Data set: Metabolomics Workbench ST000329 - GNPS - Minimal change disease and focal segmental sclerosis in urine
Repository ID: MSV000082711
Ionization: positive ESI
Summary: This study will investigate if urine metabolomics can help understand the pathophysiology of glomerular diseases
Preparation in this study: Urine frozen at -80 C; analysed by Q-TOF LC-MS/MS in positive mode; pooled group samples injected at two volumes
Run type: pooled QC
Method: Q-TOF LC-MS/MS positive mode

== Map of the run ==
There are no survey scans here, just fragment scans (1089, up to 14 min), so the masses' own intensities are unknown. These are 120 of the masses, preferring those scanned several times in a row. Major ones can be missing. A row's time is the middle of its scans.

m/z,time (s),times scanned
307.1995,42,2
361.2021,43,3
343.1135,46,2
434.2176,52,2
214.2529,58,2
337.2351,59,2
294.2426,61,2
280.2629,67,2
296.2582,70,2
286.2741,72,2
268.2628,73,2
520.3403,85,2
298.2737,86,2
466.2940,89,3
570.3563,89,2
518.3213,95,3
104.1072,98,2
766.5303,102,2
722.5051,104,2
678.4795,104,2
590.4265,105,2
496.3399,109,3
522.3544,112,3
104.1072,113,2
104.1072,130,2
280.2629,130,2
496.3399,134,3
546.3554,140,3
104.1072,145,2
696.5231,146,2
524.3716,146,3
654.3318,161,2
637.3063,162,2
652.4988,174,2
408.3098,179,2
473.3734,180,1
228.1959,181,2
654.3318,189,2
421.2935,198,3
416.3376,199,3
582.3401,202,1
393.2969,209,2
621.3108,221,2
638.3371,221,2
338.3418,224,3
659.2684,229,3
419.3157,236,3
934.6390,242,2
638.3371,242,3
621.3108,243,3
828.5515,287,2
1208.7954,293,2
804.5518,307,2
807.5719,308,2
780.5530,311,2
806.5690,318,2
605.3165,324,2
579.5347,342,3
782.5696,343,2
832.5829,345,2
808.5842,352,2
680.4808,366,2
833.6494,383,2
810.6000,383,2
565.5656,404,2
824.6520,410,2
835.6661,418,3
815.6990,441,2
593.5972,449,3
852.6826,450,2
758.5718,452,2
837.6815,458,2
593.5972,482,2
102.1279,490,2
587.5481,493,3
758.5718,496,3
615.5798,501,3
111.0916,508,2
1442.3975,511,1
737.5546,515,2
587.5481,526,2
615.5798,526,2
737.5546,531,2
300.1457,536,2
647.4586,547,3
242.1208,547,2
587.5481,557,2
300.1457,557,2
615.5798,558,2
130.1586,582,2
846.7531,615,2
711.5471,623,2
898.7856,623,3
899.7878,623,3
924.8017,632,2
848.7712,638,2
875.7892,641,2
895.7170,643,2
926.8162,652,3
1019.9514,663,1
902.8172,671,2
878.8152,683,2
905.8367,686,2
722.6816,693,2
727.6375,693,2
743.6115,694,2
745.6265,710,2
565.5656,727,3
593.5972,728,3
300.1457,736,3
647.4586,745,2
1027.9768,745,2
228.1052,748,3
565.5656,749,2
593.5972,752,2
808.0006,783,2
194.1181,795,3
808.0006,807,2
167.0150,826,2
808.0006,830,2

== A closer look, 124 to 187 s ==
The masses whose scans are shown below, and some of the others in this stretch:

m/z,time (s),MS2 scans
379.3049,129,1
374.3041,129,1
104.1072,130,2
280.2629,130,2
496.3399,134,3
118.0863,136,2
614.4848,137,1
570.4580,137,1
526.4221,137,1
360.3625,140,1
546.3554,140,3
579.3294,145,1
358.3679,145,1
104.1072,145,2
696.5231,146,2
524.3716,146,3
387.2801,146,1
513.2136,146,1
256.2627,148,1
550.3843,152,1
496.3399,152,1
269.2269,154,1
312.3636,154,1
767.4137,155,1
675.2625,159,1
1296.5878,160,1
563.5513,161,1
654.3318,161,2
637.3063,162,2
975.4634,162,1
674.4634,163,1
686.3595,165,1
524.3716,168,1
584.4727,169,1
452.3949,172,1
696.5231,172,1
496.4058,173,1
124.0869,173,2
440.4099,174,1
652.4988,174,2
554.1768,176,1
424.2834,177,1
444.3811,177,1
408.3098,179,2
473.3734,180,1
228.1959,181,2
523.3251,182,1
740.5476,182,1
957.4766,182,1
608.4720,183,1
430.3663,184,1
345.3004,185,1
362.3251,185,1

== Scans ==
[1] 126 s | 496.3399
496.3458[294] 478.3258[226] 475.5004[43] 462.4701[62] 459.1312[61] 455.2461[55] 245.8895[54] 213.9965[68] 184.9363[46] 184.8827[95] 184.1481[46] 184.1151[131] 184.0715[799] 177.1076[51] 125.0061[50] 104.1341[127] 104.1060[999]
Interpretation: LPC 16:0, C24H50NO7P, [M+H]+; lysophosphatidylcholine by its class-specific fragments.
Assigned peaks:
478.3258: C24H49NO6P+ loss of H2O
184.0715: C5H15NO4P+
104.1060: C5H14NO+

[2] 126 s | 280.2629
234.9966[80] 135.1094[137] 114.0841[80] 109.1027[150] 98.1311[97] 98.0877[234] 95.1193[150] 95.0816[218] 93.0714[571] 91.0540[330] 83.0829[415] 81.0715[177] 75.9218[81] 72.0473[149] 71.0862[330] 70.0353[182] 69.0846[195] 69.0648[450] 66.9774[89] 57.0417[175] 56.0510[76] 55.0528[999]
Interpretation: Best ion formula, uncertain: C18H34NO+. Much of the strong signal is not assigned to this ion.

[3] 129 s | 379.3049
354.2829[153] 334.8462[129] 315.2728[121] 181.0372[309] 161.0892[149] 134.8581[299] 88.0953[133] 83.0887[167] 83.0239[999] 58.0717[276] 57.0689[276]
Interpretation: Fragments with one fitting formula: 83.0239 C3H3N2O+, 57.0689 C4H9+.

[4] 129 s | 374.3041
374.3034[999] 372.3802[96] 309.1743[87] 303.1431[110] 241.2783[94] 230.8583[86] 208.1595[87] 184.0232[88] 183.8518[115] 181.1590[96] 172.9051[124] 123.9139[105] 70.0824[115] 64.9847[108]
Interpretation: Best ion formula, uncertain: C22H41NNaO2+. This ion alone may not settle the call.

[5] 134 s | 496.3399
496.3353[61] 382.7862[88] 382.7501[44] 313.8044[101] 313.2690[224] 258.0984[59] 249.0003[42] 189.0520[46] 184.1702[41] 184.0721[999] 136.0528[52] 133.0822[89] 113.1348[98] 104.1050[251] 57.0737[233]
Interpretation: Composition C24H51NO7P+; not identified further. (p = 1.00). Likely class: Glycerophospholipids.
Assigned peaks:
496.3353: precursor
189.0520: C4H14O6P+
184.0721: C5H15NO4P+

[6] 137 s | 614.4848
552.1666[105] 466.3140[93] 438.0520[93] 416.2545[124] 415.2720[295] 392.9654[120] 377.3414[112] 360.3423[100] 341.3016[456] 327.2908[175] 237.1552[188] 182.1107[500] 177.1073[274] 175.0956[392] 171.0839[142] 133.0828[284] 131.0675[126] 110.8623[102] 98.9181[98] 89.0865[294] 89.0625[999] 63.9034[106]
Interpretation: Best ion formula, uncertain: C31H68NO10+. This scan alone may not settle the call. Much of the strong signal is not assigned to this ion.

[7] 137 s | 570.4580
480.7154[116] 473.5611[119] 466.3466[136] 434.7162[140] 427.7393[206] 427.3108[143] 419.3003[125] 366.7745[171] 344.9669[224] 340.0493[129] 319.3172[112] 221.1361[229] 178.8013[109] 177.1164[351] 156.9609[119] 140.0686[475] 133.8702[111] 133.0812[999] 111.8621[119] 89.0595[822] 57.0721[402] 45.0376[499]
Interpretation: Best ion formula, uncertain: C29H64NO9+. Much of the strong signal is not assigned to this ion.

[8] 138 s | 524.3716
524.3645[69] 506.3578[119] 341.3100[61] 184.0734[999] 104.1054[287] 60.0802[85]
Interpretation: Level 3: LPC 18:0 | C26H54NO7P | [M+H]+.
Assigned peaks:
524.3645: precursor
506.3578: C26H53NO6P+ loss of H2O
184.0734: C5H15NO4P+
60.0802: C3H10N+

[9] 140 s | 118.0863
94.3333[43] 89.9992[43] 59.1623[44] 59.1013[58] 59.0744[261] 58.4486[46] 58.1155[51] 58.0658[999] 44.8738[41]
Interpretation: Composition C5H12NO2+; not identified further. (p = 1.00).
Assigned peaks:
58.0658: C3H8N+ loss of C2H4O2

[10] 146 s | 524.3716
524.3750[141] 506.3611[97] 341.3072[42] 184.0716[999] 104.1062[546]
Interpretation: lysophosphatidylcholine; LPC 18:0; C26H54NO7P; [M+H]+.
Assigned peaks:
524.3750: precursor
184.0716: C5H15NO4P+
104.1062: C5H14NO+

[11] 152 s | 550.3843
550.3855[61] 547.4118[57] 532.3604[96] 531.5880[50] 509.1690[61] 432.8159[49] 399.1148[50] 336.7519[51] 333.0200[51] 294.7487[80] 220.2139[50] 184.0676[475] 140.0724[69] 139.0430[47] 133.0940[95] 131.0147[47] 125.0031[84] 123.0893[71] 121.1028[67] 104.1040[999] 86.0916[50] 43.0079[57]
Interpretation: Best ion formula, uncertain: C28H57NO7P+. Much of the strong signal is not assigned to this ion.

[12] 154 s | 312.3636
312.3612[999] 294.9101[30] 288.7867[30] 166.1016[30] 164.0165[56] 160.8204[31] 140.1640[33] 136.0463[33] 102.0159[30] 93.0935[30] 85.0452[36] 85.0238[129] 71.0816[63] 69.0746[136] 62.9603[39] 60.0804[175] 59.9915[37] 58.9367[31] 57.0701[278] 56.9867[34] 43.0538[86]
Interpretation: Best ion formula, uncertain: C21H46N+.

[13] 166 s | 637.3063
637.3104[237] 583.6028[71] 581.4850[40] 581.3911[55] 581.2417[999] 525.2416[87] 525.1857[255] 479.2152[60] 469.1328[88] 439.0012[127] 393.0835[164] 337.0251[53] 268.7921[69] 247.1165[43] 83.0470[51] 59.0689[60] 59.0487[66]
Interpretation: Best ion formula, uncertain: C33H51O8P2+. This ion alone may not settle the call. (p = 0.62).
Assigned peaks:
581.2417: C29H43O8P2+ loss of C4H8
393.0835: C15H23O8P2+
337.0251: C18H10O5P+
59.0487: C3H7O+

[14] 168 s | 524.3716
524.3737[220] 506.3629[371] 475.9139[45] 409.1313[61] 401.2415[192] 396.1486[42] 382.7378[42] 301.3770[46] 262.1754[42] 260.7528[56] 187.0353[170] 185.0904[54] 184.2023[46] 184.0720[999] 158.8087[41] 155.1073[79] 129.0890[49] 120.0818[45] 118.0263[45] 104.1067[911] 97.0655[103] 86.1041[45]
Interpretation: Lipid: LPC 18:0 (C26H54NO7P, [M+H]+).
Assigned peaks:
524.3737: precursor
187.0353: C4H12O6P+
184.0720: C5H15NO4P+
104.1067: C5H14NO+

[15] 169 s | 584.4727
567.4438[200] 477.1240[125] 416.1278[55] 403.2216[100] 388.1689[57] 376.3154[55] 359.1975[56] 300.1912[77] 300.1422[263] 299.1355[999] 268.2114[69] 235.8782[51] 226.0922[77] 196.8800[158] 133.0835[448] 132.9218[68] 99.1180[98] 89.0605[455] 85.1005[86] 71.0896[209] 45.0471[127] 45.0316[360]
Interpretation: C30H66NO9+; most likely C30H62O9 as [M+NH4]+. No structure assigned.

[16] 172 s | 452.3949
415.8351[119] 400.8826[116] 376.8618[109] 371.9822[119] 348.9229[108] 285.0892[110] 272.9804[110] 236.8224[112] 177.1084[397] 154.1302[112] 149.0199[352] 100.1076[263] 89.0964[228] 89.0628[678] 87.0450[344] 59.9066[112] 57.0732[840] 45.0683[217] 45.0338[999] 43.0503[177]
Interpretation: C24H54NO6+; most likely C24H50O6 as [M+NH4]+. No structure assigned. Much of the strong signal is not assigned to this ion.

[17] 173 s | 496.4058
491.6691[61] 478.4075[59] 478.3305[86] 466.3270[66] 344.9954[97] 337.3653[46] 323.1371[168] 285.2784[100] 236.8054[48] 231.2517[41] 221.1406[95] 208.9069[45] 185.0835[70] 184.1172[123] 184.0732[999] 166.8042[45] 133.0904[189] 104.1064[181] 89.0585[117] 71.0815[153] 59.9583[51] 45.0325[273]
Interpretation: Fragments with one fitting formula: 104.1064 C5H14NO+, 89.0585 C4H9O2+, 45.0325 C2H5O+. Often a marker: 104.1064 (choline); isomers are possible.

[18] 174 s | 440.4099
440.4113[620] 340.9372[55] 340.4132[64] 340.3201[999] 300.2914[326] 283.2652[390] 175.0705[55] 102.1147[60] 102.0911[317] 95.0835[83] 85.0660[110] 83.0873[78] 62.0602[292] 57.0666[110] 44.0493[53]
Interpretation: Fragments with one fitting formula: 102.0911 C5H12NO+, 62.0602 C2H8NO+, 44.0493 C2H6N+.

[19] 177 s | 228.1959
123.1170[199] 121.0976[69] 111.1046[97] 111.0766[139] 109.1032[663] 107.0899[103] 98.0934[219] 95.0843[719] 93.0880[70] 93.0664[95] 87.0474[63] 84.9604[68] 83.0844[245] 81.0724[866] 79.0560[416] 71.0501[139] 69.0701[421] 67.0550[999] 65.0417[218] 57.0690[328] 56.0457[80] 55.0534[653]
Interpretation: Composition C13H26NO2+; not identified further. This scan alone may not settle the call.

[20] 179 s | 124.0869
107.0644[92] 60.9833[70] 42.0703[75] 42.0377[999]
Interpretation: C6H10N3+; most likely C6H9N3 as [M+H]+. No structure assigned. Much of the strong signal is not assigned to this ion.

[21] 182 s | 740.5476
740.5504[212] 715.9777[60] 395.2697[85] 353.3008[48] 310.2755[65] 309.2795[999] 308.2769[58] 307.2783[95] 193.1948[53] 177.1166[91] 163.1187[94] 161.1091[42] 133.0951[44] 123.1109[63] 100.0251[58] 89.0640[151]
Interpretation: Best ion formula, uncertain: C38H78NO12+. This scan alone may not settle the call.

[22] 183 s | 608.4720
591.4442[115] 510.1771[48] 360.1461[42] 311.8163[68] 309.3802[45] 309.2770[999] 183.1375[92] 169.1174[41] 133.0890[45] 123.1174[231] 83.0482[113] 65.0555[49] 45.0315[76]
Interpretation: C32H66NO9+; most likely C32H62O9 as [M+NH4]+. No structure assigned. (p = 0.89). Likely class: Fatty Acyls. This scan alone may not settle the call.
Assigned peaks:
591.4442: C32H63O9+ loss of NH3
309.2770: C20H37O2+
183.1375: C11H19O2+
83.0482: C5H7O+
Candidates for C32H62O9 [M+NH4]+, with the chance of each:
0.17 CCCCCCCCC=CCCCCCCCC(=O)OCCOCCOCCOCCOCCOCCOCCO (in silico)
0.83 not listed

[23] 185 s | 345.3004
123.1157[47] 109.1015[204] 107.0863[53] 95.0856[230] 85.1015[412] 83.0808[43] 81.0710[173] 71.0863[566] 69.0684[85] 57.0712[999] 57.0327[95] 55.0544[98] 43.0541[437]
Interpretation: Composition C20H41O4+; not identified further. This ion alone may not settle the call.

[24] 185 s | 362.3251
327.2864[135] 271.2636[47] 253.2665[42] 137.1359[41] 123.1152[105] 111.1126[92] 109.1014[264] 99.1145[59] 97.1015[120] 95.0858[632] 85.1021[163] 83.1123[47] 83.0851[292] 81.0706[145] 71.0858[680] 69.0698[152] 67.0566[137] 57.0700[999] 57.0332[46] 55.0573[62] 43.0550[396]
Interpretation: Likely the lipid MG 17:0 (C20H40O4, [M+NH4]+). (p = 0.83).
Assigned peaks:
327.2864: C20H39O3+ loss of H2O + NH3
109.1014: C8H13+
97.1015: C7H13+
95.0858: C7H11+
83.0851: C6H11+
71.0858: C5H11+
69.0698: C5H9+
57.0700: C4H9+
57.0332: C3H5O+
43.0550: C3H7+

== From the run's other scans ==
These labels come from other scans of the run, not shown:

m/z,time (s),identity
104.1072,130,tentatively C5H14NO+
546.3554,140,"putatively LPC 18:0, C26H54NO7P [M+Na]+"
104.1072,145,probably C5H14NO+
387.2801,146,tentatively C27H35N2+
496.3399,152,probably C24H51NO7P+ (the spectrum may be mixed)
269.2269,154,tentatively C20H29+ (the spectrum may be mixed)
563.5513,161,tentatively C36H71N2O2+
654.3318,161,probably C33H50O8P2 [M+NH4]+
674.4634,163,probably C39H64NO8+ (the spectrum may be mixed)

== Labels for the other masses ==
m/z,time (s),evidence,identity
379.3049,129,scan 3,no label
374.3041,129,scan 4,tentatively C22H41NNaO2+
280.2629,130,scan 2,tentatively C18H34NO+ (the spectrum may be mixed)
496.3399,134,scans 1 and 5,"LPC 16:0, C24H50NO7P [M+H]+"
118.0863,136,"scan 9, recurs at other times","C5H12NO2+ (perhaps background, or a peak's tail)"
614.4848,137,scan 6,tentatively C31H68NO10+ (the spectrum may be mixed)
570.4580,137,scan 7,tentatively C29H64NO9+ (the spectrum may be mixed)
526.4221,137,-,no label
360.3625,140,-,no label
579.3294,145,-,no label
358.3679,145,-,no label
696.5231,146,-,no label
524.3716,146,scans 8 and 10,"LPC 18:0, C26H54NO7P [M+H]+"
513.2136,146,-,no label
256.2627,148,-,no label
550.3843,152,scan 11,tentatively C28H57NO7P+ (the spectrum may be mixed)
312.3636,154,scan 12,tentatively C21H46N+
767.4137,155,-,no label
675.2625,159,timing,probably [M+K]+ of the molecule that gives 654.3318 (C33H50O8P2)
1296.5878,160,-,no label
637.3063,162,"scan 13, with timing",probably [M+H]+ of the molecule that gives 654.3318 (C33H50O8P2)
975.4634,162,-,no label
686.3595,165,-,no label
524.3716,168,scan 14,"LPC 18:0, C26H54NO7P [M+H]+"
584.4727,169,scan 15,probably C30H62O9 [M+NH4]+
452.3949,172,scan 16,probably C24H50O6 [M+NH4]+ (the spectrum may be mixed)
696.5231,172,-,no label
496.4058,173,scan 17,no label
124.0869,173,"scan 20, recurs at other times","probably C6H9N3 [M+H]+ (the spectrum may be mixed) (perhaps background, or a peak's tail)"
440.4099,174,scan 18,no label
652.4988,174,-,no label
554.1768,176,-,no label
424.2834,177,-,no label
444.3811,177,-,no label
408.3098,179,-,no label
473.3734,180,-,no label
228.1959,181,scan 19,probably C13H26NO2+
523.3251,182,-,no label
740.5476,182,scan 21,tentatively C38H78NO12+
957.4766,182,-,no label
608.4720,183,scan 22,probably C32H62O9 [M+NH4]+
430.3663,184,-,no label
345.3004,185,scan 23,probably C20H41O4+
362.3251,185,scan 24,"likely MG 17:0, C20H40O4 [M+NH4]+"

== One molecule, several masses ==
- At 161 s, 3 masses probably come from one molecule, C33H50O8P2: 654.3318 [M+NH4]+, 637.3063 [M+H]+ and 675.2625 [M+K]+.